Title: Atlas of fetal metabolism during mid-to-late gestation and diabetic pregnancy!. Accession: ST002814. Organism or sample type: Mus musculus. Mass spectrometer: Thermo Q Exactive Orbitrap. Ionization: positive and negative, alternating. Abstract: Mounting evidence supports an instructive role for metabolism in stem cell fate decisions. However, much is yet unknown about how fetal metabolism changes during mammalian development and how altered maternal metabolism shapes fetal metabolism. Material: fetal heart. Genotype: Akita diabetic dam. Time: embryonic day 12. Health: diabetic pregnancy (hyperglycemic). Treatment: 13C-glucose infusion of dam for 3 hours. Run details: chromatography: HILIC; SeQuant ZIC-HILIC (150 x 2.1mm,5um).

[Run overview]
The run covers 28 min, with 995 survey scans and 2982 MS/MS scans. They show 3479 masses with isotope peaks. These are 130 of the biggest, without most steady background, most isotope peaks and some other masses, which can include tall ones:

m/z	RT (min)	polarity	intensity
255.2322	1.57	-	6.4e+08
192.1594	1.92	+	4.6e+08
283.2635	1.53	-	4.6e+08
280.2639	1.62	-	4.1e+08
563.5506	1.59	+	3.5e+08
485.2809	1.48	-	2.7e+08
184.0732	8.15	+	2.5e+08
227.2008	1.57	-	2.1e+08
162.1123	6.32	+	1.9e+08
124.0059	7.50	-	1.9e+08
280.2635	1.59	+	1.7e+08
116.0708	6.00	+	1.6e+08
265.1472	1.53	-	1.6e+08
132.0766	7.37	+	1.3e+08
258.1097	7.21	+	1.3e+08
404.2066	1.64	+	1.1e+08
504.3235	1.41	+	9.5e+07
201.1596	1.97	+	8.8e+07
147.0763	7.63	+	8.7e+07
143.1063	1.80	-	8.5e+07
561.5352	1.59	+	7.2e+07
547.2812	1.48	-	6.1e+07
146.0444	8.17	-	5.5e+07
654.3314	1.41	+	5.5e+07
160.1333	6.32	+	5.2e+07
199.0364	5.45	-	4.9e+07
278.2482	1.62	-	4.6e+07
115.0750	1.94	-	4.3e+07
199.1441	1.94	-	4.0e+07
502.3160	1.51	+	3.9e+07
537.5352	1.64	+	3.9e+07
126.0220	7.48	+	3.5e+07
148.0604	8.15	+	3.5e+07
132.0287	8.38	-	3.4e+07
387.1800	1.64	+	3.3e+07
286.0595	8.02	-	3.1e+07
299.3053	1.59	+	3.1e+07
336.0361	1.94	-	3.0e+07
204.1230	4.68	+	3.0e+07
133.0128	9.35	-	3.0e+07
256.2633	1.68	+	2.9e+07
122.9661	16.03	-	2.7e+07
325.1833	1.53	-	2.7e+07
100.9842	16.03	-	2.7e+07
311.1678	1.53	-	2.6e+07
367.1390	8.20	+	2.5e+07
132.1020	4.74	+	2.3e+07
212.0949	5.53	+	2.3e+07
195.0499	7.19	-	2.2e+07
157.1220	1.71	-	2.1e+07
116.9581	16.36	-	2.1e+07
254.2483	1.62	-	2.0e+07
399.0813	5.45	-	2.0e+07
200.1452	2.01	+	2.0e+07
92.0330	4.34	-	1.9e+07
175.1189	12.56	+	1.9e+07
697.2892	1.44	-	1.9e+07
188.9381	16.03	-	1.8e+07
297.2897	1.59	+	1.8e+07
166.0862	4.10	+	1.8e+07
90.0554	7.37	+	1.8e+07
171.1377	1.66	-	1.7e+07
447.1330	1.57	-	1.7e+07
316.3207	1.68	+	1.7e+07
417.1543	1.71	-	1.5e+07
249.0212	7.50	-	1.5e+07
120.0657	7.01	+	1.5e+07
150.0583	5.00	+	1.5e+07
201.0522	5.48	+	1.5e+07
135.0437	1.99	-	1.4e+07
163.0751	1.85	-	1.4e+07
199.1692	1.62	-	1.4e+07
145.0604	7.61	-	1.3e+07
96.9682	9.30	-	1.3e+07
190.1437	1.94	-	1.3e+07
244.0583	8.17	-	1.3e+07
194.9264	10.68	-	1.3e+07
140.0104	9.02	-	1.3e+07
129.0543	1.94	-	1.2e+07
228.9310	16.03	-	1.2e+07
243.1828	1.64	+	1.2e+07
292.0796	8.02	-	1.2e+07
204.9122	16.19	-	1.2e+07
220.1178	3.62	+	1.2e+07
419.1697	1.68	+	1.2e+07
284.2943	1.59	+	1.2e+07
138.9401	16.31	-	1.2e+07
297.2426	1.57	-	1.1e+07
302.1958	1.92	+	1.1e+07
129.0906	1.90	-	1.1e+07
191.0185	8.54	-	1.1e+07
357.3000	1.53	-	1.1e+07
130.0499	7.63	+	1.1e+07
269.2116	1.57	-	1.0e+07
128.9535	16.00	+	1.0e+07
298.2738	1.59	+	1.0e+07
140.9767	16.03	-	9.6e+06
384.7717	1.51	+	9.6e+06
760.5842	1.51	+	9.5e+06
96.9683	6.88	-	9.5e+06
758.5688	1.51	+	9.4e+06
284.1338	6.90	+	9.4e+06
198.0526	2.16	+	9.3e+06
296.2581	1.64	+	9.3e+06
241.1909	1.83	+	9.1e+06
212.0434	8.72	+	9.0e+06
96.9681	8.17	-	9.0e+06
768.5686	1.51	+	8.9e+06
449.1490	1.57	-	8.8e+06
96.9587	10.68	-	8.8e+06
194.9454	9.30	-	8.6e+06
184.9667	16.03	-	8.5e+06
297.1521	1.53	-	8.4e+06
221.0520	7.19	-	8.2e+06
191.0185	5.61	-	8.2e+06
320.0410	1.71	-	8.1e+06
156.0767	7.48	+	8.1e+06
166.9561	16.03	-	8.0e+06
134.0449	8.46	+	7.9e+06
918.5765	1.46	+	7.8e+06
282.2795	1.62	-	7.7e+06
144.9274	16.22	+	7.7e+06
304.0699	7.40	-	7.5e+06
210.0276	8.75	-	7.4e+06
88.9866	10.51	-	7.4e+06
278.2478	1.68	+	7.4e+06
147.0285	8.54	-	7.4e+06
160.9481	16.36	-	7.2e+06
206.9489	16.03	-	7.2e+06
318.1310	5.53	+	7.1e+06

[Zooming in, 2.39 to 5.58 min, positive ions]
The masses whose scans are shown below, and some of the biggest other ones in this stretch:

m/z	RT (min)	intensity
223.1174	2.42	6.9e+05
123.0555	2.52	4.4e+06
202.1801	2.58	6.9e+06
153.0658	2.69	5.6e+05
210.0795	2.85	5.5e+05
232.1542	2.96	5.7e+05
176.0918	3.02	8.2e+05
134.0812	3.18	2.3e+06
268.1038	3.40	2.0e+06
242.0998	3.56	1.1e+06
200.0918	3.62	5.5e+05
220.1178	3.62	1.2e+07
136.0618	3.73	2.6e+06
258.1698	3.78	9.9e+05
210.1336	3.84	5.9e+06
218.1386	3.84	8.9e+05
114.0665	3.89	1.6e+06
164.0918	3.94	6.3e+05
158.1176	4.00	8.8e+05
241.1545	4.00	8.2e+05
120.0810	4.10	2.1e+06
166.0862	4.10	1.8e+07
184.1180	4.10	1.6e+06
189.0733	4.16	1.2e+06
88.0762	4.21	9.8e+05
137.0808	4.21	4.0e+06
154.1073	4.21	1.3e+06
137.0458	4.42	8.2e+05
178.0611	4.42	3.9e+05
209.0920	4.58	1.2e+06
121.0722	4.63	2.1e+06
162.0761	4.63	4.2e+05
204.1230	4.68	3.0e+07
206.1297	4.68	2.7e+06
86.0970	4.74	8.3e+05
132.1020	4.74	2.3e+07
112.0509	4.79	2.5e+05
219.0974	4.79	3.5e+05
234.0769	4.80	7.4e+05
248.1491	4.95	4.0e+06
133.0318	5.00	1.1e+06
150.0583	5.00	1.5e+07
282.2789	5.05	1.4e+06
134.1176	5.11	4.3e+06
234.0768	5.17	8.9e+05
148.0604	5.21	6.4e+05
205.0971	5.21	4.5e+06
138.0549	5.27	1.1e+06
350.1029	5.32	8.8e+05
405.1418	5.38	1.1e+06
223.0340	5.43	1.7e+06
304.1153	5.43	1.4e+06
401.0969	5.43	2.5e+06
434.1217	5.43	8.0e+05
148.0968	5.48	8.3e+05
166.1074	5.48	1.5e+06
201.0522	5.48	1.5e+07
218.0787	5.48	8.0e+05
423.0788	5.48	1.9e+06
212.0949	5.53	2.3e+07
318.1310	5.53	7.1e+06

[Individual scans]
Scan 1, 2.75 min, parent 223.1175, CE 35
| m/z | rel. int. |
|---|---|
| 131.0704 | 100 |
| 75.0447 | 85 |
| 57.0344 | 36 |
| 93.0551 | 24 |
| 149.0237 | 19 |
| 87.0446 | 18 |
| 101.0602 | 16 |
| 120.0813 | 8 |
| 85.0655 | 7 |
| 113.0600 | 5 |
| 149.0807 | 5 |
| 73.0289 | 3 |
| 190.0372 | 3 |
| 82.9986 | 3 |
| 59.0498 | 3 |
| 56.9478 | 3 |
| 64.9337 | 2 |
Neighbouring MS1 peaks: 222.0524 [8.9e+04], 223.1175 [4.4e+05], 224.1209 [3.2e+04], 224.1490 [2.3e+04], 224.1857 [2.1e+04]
Likely formula C9H18O6 ([M+H]+, ion C9H19O6+).
Annotated peaks: 57.0344 C3H5O+; 75.0447 C3H7O2+; 85.0655 C5H9O+; 87.0446 C4H7O2+; 93.0551 C3H9O3+; 101.0602 C5H9O2+; 113.0600 C6H9O2+; 131.0704 C6H11O3+ (C3H8O3 lost); 149.0807 C6H13O4+ (C3H6O2 lost)
Chance of each structure for C9H18O6 [M+H]+: OCC(O)COCC1COC(CO)CO1 (0.16); OCC(O)COCC(O)COCC1CO1 (in silico) (0.07); 3-[3-hydroxy-2-(oxiran-2-ylmethoxy)propoxy]propane-1,2-diol, OCC(O)COCC(CO)OCC1CO1 (0.07); OCC(O)COCC1COCC(CO)O1 (0.04); not listed (0.66)

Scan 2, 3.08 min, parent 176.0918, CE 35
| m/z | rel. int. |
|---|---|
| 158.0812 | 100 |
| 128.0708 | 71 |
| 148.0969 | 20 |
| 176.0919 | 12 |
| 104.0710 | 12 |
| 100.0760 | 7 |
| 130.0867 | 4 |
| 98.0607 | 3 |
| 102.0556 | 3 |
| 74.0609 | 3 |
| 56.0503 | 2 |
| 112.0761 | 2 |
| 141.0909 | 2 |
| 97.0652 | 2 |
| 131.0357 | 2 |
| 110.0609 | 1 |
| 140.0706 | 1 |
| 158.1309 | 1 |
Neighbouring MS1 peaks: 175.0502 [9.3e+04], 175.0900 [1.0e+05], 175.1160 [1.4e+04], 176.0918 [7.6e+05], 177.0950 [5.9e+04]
Likely formula C7H13NO4 ([M+H]+, ion C7H14NO4+).
Annotated peaks: 100.0760 C5H10NO+ (C2H4O3 lost); 104.0710 C4H10NO2+ (C3H4O2 lost); 128.0708 C6H10NO2+ (CH4O2 lost); 148.0969 C6H14NO3+ (CO lost); 158.0812 C7H12NO3+ (H2O lost); 176.0919 precursor
Chance of each structure for C7H13NO4 [M+H]+: O=C1OCCC1NC(CO)CO (in silico) (0.09); 4-(2,3-dihydroxypropyl)morpholin-3-one, O=C1COCCN1CC(O)CO (0.04); O=CCCN(C=O)C(CO)CO (in silico) (0.03); not listed (0.84)

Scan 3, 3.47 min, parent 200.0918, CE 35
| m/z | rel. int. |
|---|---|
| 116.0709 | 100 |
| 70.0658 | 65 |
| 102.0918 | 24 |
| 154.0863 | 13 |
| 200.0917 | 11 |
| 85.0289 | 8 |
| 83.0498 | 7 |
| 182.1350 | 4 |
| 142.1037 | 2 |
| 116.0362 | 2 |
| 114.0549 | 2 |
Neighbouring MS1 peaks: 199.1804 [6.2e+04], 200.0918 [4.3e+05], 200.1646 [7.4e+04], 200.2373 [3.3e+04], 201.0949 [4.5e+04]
Likely formula C9H13NO4 ([M+H]+, ion C9H14NO4+).
Annotated peaks: 70.0658 C4H8N+; 83.0498 C5H7O+; 85.0289 C4H5O2+; 102.0918 C5H12NO+ (C4H2O3 lost); 116.0709 C5H10NO2+ (C4H4O2 lost); 154.0863 C8H12NO2+ (CH2O2 lost); 200.0917 precursor
Chance of each structure for C9H13NO4 [M+H]+: 1-(3-oxobutanoyl)pyrrolidine-2-carboxylic acid, CC(=O)CC(=O)N1CCCC1C(=O)O (in silico) (0.14); 1-(4-oxobutanoyl)pyrrolidine-2-carboxylic acid, O=CCCC(=O)N1CCCC1C(=O)O (0.06); (2-oxo-2-pyrrolidin-2-ylacetyl) propanoate, CCC(=O)OC(=O)C(=O)C1CCCN1 (0.06); not listed (0.74)

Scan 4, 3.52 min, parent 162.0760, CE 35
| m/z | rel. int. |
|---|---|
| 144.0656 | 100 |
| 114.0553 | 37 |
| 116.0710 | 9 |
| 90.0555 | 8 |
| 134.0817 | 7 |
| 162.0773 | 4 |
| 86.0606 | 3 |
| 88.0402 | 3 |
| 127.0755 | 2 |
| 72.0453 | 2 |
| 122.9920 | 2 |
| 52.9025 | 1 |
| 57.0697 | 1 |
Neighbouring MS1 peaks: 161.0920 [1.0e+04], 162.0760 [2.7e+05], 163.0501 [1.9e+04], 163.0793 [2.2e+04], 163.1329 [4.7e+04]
Composition C6H12NO4+; not identified further.
Annotated peaks: 90.0555 C3H8NO2+ (C3H4O2 lost); 114.0553 C5H8NO2+ (CH4O2 lost); 116.0710 C5H10NO2+ (CH2O2 lost); 134.0817 C5H12NO3+ (CO lost); 144.0656 C6H10NO3+ (H2O lost); 162.0773 precursor

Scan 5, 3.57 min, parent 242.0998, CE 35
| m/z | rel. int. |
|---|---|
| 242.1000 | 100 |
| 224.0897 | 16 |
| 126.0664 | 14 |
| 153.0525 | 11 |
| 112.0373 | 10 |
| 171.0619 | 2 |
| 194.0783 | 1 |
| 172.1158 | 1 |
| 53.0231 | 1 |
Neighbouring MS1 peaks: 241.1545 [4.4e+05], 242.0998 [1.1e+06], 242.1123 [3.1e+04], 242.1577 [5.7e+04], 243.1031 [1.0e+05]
Level 3: C9H17NO5 | [M+Na]+ | pantothenic acid or isomer | CC(C)(CO)C(O)C(=O)NCCC(=O)O.
Annotated peaks: 112.0373 C3H7NNaO2+; 153.0525 C6H10NaO3+ (C3H7NO2 lost); 171.0619 C6H12NaO4+ (C3H5NO lost); 194.0783 C8H13NNaO3+ (CH4O2 lost); 224.0897 C9H15NNaO4+ (H2O lost); 242.1000 precursor

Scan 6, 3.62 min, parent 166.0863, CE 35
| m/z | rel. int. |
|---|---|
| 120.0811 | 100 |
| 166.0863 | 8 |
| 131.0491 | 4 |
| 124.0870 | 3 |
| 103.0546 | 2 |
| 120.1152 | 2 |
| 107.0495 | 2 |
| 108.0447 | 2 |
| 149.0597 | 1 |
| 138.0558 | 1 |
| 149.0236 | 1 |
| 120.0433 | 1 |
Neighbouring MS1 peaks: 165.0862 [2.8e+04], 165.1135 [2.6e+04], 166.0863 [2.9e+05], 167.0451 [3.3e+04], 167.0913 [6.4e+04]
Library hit: Phenylalanine; C9H11NO2; [M+H]+; c1cccc(CC(N)C(=O)O)c1. (Organic acids and derivatives > Carboxylic acids and derivatives).
Annotated peaks: 103.0546 C8H7+ (CH5NO2 lost); 107.0495 C7H7O+ (C2H5NO lost); 120.0811 C8H10N+ (CH2O2 lost); 131.0491 C9H7O+ (H2O + NH3 lost); 149.0597 C9H9O2+ (NH3 lost); 166.0863 precursor

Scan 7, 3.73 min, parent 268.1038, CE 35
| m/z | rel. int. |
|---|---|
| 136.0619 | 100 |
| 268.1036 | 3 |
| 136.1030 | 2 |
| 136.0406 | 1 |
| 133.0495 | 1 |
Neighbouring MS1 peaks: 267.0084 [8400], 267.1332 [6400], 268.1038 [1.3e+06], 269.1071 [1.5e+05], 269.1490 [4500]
Composition C10H14N5O4+; not identified further.
Annotated peaks: 136.0619 C5H6N5+; 268.1036 precursor
Chance of each structure for C10H13N5O4 [M+H]+: Adenosine, Nc1ncnc2c1ncn2C1OC(CO)C(O)C1O (0.27); 2-(hydroxymethyl)-5-(2-imino-1H-purin-9-yl)oxolane-3,4-diol, N=c1nc2c(c[nH]1)ncn2C1OC(CO)C(O)C1O (0.04); not listed (0.69)

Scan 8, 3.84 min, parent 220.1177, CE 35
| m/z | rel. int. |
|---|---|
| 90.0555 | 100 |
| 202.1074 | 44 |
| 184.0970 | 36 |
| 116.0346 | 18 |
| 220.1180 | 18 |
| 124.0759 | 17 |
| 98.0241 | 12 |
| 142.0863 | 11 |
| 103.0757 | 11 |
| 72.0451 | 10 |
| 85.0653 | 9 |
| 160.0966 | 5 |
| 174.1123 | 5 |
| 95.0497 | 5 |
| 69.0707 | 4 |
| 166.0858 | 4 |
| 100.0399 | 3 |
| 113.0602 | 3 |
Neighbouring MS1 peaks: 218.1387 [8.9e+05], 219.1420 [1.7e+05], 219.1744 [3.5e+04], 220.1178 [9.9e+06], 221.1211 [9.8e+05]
This mass peaks at the same time as that of scan 5, and the two masses fit one molecule, C9H17NO5, as [M+Na]+ there and [M+H]+ here. [M+H]+, C9H17NO5, C(=O)(O)CCNC(=O)C(O)C(C)(C)CO, pantothenic acid [level 2]. Compound class: Organic oxygen compounds > Organooxygen compounds.
Annotated peaks: 69.0707 C5H9+; 72.0451 C3H6NO+; 85.0653 C5H9O+; 90.0555 C3H8NO2+; 95.0497 C6H7O+; 98.0241 C4H4NO2+; 100.0399 C4H6NO2+; 103.0757 C5H11O2+ (*C(O)C(C)(C)CO); 113.0602 C6H9O2+; 116.0346 C4H6NO3+ (*C(=O)NCCC(=O)O); 124.0759 C7H10NO+; 142.0863 C7H12NO2+ (C2H6O3 lost); 160.0966 C7H14NO3+ (*CNC(=O)C(O)C(C)(C)CO); 166.0858 C9H12NO2+ (3 H2O lost); 174.1123 C8H16NO3+ (CH2O2 lost); 184.0970 C9H14NO3+ (2 H2O lost); 202.1074 C9H16NO4+ (H2O lost); 220.1180 precursor

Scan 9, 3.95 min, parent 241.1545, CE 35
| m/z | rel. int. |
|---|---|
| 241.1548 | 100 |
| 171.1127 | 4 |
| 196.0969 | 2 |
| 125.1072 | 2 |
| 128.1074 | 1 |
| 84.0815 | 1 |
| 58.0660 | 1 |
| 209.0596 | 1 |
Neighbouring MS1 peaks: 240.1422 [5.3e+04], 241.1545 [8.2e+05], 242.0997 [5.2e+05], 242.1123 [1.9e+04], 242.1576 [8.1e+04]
Tentative composition C12H21N2O3+.
Annotated peaks: 58.0660 C3H8N+; 84.0815 C5H10N+; 125.1072 C7H13N2+; 128.1074 C7H14NO+; 171.1127 C8H15N2O2+ (C4H6O lost); 196.0969 C10H14NO3+ (C2H7N lost); 241.1548 precursor

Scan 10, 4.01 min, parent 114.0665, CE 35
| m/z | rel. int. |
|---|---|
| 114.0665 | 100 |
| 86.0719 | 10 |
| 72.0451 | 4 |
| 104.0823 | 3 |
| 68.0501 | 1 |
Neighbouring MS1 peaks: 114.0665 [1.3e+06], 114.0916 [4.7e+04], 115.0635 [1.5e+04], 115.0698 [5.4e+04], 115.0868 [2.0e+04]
Composition C4H8N3O+; not identified further.
Annotated peaks: 72.0451 C3H6NO+ (CH2N2 lost); 86.0719 C3H8N3+ (CO lost); 114.0665 precursor
Chance of each structure: Creatinine, Cn1cc(O)nc1N as [M+H]+ (0.14); Creatine, CN(CC(=O)O)C(=N)N as [M+H-H2O]+ (0.12); not listed (0.74)

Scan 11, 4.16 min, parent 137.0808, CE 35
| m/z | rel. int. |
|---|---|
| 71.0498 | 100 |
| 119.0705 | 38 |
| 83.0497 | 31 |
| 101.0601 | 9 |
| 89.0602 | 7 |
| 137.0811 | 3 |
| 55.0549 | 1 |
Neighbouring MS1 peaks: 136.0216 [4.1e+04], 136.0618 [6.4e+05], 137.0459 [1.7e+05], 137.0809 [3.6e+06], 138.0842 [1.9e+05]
Composition C5H13O4+; not identified further.
Annotated peaks: 71.0498 C4H7O+; 83.0497 C5H7O+ (3 H2O lost); 89.0602 C4H9O2+ (CH4O2 lost); 101.0601 C5H9O2+ (2 H2O lost); 119.0705 C5H11O3+ (H2O lost); 137.0811 precursor

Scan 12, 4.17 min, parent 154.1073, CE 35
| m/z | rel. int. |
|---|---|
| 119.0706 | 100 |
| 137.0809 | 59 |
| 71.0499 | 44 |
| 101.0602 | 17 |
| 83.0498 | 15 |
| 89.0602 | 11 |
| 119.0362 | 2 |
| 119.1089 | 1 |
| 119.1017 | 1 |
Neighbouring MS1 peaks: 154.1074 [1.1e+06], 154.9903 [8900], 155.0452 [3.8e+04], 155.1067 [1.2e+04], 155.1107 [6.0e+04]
[M+NH4]+ of C5H12O4, probably Pentaerythritol, OCC(CO)(CO)CO. Likely class: Organooxygen compounds.
Annotated peaks: 71.0499 C4H7O+; 83.0498 C5H7O+; 89.0602 C4H9O2+; 101.0602 C5H9O2+ (2 H2O + NH3 lost); 119.0706 C5H11O3+ (H2O + NH3 lost); 137.0809 C5H13O4+ (NH3 lost)
Chance of each structure for C5H12O4 [M+NH4]+: Pentaerythritol, OCC(CO)(CO)CO (0.74); 2-Methylerythritol, CC(O)(CO)C(O)CO (0.03); not listed (0.23)

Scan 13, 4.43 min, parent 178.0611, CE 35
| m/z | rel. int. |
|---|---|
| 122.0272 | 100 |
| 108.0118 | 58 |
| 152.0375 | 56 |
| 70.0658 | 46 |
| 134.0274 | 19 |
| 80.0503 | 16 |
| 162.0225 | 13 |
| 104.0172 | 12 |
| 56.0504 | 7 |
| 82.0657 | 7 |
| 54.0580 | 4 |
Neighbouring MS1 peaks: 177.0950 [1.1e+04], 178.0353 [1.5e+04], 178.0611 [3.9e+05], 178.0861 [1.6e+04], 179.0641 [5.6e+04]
Small ions: 82.0657 C5H8N+, 80.0503 C5H6N+, 70.0658 C4H8N+, 56.0504 C3H6N+. Possible markers: 70.0658 (proline immonium). No formula scored well. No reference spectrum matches.

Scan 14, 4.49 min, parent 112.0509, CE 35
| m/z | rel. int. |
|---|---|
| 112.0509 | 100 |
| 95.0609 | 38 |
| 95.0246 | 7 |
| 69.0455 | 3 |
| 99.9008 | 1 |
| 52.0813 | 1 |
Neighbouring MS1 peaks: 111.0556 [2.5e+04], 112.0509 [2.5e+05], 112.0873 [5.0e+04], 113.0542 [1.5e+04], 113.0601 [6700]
Composition C4H6N3O+; not identified further.

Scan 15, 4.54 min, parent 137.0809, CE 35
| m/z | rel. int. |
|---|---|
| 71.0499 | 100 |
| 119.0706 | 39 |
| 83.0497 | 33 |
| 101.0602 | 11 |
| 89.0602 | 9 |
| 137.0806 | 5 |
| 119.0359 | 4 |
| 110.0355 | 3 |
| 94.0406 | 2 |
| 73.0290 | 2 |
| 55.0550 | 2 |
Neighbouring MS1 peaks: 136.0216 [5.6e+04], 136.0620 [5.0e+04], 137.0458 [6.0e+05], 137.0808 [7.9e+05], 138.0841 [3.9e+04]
This mass peaks at the same time as that of scan 12, and the two masses fit one molecule, C5H12O4, as [M+NH4]+ there and [M+H]+ here. [M+H]+ of C5H12O4, probably Pentaerythritol, OCC(CO)(CO)CO.
Annotated peaks: 71.0499 C4H7O+; 83.0497 C5H7O+ (3 H2O lost); 89.0602 C4H9O2+ (CH4O2 lost); 101.0602 C5H9O2+ (2 H2O lost); 119.0706 C5H11O3+ (H2O lost); 137.0806 precursor
Chance of each structure for C5H12O4 [M+H]+: Pentaerythritol, OCC(CO)(CO)CO (0.73); 2-Methylerythritol, CC(O)(CO)C(O)CO (0.04); not listed (0.23)

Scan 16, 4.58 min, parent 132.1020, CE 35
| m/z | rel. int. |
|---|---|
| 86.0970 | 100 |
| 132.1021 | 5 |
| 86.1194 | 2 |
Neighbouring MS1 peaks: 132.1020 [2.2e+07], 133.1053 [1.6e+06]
Likely formula C6H13NO2 ([M+H]+, ion C6H14NO2+). Likely class: Carboxylic acids and derivatives.
Annotated peaks: 86.0970 C5H12N+ (CH2O2 lost); 132.1021 precursor
Chance of each structure for C6H13NO2 [M+H]+: Isoleucine, CCC(C)C(N)C(=O)O (0.27); Leucine, CC(C)CC(N)C(=O)O (0.05); not listed (0.68)

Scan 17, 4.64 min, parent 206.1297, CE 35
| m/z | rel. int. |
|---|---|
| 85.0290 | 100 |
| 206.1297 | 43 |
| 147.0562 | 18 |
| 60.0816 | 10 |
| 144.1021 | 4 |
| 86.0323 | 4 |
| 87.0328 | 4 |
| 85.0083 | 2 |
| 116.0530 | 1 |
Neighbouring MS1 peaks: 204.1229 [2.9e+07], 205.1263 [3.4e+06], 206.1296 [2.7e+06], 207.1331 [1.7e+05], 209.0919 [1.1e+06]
Composition C9H18NO4+; not identified further. Likely class: Carboxylic acids and derivatives. What was isolated is the M+2 isotope of that ion.

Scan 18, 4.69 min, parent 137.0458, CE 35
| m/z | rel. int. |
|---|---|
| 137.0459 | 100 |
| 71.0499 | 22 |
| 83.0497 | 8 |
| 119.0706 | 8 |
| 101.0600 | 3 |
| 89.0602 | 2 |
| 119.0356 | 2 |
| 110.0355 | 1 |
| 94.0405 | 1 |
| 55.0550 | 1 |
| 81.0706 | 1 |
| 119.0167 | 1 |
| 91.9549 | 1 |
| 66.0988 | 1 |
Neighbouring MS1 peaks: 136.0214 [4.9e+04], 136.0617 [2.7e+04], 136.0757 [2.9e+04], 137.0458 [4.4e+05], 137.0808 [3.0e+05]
Composition C5H5N4O+; not identified further.

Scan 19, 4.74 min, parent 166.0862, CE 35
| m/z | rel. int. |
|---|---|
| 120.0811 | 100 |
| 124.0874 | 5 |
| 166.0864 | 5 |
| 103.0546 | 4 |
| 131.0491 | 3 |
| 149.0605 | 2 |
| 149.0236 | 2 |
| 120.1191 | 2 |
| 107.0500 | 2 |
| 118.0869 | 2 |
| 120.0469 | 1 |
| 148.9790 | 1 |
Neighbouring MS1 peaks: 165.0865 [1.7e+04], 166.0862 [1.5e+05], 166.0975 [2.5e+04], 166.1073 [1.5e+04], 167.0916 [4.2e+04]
Neutral losses: CH2O2 to 120.0811. Small ions: 120.0811 C8H10N+. Possible markers: 120.0811 (phenylalanine immonium). No formula scored well. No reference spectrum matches.

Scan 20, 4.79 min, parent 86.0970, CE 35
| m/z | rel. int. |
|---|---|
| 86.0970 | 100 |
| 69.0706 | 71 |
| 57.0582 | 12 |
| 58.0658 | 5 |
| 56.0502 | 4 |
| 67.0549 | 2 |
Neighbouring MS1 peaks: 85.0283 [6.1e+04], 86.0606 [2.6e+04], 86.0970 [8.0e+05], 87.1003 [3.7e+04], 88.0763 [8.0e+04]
This mass peaks at the same time as that of scan 16, whose fragments include this mass, so it may be a piece formed before the scan. Without that clue: Likely formula C5H11N ([M+H]+, ion C5H12N+).
Annotated peaks: 56.0502 C3H6N+ (C2H6 lost); 58.0658 C3H8N+ (C2H4 lost); 69.0706 C5H9+ (NH3 lost); 86.0970 precursor

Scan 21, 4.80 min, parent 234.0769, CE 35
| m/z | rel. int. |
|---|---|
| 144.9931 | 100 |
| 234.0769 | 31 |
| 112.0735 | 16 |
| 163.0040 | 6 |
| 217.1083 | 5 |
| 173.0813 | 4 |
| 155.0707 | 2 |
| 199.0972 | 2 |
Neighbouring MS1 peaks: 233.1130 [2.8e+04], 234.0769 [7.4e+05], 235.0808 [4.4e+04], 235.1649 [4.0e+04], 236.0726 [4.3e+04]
Tentatively C[N+](C)(CCO)CCCS(=O)(=O)[O-] (C7H17NO4S, [M+Na]+). Likely class: Organic sulfonic acids and derivatives.
Annotated peaks: 112.0735 C4H11NNaO+; 144.9931 C3H6NaO3S+ (C4H11NO lost); 163.0040 C3H8NaO4S+ (C4H9N lost); 234.0769 precursor
Chance of each structure for C7H17NO4S [M+Na]+: C[N+](C)(CCO)CCCS(=O)(=O)[O-] (0.59); not listed (0.41)

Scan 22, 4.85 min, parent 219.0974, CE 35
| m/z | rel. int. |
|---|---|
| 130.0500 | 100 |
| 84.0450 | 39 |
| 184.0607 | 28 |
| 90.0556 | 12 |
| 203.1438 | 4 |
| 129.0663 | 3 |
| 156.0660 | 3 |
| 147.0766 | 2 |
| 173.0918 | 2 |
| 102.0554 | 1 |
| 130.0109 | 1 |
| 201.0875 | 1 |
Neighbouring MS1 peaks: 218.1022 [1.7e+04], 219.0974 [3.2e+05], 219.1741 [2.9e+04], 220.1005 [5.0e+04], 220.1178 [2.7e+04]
Likely formula C8H14N2O5 ([M+H]+, ion C8H15N2O5+). Likely class: Carboxylic acids and derivatives.
Annotated peaks: 84.0450 C4H6NO+; 90.0556 C3H8NO2+; 130.0500 C5H8NO3+ (C3H7NO2 lost); 184.0607 C8H10NO4+ (H2O + NH3 lost)
Chance of each structure for C8H14N2O5 [M+H]+: N-lactoylglutamine, CC(O)C(=O)NC(CCC(N)=O)C(=O)O (0.49); not listed (0.51)

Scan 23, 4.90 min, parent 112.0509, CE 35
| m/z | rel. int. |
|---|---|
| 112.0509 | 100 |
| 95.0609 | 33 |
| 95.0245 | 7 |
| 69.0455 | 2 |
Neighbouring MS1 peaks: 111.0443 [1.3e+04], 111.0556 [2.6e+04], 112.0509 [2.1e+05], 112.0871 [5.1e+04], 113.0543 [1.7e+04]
Composition C4H6N3O+; not identified further.

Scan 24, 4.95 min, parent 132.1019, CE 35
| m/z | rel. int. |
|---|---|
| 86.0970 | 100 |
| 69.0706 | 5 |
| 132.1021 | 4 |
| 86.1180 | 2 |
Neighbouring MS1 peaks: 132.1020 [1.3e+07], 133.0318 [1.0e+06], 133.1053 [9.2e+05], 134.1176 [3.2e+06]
Likely formula C6H13NO2 ([M+H]+, ion C6H14NO2+).
Annotated peaks: 69.0706 C5H9+ (CH5NO2 lost); 86.0970 C5H12N+ (CH2O2 lost); 132.1021 precursor
Chance of each structure for C6H13NO2 [M+H]+: Leucine, CC(C)CC(N)C(=O)O (0.32); Isoleucine, CCC(C)C(N)C(=O)O (0.09); Norleucine, CCCCC(N)C(=O)O (0.04); not listed (0.55)

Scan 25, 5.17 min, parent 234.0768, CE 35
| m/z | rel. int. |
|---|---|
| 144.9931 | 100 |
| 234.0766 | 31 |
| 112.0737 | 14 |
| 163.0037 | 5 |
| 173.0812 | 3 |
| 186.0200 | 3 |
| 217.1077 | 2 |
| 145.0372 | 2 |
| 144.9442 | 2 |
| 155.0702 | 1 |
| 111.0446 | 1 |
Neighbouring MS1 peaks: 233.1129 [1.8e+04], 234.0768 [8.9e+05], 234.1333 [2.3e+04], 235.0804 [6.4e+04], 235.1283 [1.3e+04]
Likely formula C7H17NO4S ([M+Na]+, ion C7H17NNaO4S+). Likely class: Organic sulfonic acids and derivatives.
Annotated peaks: 112.0737 C4H11NNaO+; 144.9931 C3H6NaO3S+ (C4H11NO lost); 163.0037 C3H8NaO4S+ (C4H9N lost); 234.0766 precursor
Chance of each structure for C7H17NO4S [M+Na]+: C[N+](C)(CCO)CCCS(=O)(=O)[O-] (0.32); not listed (0.68)

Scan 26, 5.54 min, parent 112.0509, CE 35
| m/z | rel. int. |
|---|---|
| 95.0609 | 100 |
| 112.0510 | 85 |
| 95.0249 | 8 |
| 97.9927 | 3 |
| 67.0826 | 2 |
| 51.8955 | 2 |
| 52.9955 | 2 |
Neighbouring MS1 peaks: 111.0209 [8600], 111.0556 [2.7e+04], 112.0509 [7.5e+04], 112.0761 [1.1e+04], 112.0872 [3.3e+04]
Composition C4H6N3O+; not identified further. A better scan would help confirm this. Some main peaks are unassigned, so the spectrum may be mixed.

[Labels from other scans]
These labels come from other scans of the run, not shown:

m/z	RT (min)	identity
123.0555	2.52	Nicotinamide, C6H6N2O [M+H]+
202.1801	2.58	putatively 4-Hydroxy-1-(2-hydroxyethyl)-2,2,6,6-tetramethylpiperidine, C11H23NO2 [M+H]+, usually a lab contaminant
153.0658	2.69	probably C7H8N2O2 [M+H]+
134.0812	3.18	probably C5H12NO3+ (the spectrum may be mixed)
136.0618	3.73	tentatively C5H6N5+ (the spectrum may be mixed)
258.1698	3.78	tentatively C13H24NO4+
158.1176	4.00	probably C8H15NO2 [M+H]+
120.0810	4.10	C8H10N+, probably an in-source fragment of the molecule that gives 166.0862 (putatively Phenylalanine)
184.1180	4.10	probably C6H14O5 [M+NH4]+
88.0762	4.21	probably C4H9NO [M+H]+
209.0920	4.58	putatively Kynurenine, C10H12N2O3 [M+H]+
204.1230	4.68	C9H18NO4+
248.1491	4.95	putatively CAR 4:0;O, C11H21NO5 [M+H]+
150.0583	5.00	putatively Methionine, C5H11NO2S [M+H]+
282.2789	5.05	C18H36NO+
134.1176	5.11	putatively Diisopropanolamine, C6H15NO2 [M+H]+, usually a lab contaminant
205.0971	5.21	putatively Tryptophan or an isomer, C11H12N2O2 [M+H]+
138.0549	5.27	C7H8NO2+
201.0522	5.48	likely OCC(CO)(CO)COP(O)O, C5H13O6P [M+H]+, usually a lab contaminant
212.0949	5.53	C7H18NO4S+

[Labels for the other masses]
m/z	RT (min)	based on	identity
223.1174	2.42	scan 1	probably C9H18O6 [M+H]+
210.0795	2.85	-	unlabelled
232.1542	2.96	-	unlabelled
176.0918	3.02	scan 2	probably C7H13NO4 [M+H]+
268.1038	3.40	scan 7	C10H14N5O4+
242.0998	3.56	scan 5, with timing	probably [M+Na]+ of the molecule that gives 220.1178 (putatively pantothenic acid)
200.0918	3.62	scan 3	probably C9H13NO4 [M+H]+
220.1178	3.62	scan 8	putatively pantothenic acid, C9H17NO5 [M+H]+
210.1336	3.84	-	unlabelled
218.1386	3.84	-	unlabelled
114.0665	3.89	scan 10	C4H8N3O+
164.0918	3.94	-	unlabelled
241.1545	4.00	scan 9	tentatively C12H21N2O3+
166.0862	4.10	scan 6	putatively Phenylalanine, C9H11NO2 [M+H]+
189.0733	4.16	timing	probably [M+Na]+ of the molecule that gives 184.1180 (C6H14O5)
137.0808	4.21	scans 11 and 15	likely Pentaerythritol, C5H12O4 [M+H]+
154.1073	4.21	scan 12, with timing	probably [M+NH4]+ of the molecule that gives 137.0808 (likely Pentaerythritol)
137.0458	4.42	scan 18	probably C5H5N4O+
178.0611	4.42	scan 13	unlabelled
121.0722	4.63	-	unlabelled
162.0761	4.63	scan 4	C6H12NO4+
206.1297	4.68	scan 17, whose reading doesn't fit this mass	unlabelled
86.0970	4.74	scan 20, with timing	C5H12N+, probably an in-source fragment of the molecule that gives 132.1020 (C6H13NO2)
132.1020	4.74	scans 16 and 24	probably C6H13NO2 [M+H]+
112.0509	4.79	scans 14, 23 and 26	probably C4H6N3O+
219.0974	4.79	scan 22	probably C8H14N2O5 [M+H]+
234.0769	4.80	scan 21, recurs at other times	tentatively C[N+](C)(CCO)CCCS(=O)(=O)[O-], C7H17NO4S [M+Na]+, usually a lab contaminant (perhaps background, or a peak's tail)
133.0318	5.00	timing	probably [M+H-NH3]+ of the molecule that gives 150.0583 (putatively Methionine)
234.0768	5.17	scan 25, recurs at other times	probably C7H17NO4S [M+Na]+ (perhaps background, or a peak's tail)
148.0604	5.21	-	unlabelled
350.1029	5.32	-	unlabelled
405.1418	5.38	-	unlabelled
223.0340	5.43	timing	probably [M+Na]+ of the molecule that gives 201.0522 (likely OCC(CO)(CO)COP(O)O), usually a lab contaminant
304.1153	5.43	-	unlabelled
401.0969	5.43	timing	probably [2M+H]+ of the molecule that gives 201.0522 (likely OCC(CO)(CO)COP(O)O), usually a lab contaminant
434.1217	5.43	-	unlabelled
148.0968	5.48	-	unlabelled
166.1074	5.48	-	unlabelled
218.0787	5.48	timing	probably [M+NH4]+ of the molecule that gives 201.0522 (likely OCC(CO)(CO)COP(O)O), usually a lab contaminant
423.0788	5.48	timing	probably [2M+Na]+ of the molecule that gives 201.0522 (likely OCC(CO)(CO)COP(O)O), usually a lab contaminant
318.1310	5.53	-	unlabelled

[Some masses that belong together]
- At 3.62 min, 2 masses probably come from one molecule, putatively pantothenic acid (C9H17NO5): 220.1178 [M+H]+ and 242.0998 [M+Na]+.
- At 4.10 min, 2 masses probably come from one molecule, putatively Phenylalanine (C9H11NO2): 166.0862 [M+H]+ and 120.0810 fragment.
- At 4.10 min, 2 masses probably come from one molecule, C6H14O5: 184.1180 [M+NH4]+ and 189.0733 [M+Na]+.
- At 4.21 min, 2 masses probably come from one molecule, likely Pentaerythritol (C5H12O4): 137.0808 [M+H]+ and 154.1073 [M+NH4]+.
- At 4.74 min, 2 masses probably come from one molecule, C6H13NO2: 132.1020 [M+H]+ and 86.0970 fragment.
- At 5.00 min, 2 masses probably come from one molecule, putatively Methionine (C5H11NO2S): 150.0583 [M+H]+ and 133.0318 [M+H-NH3]+.
- At 5.48 min, 5 masses probably come from one molecule, likely OCC(CO)(CO)COP(O)O (C5H13O6P), usually a lab contaminant: 201.0522 [M+H]+, 223.0340 [M+Na]+, 218.0787 [M+NH4]+, 401.0969 [2M+H]+ and 423.0788 [2M+Na]+.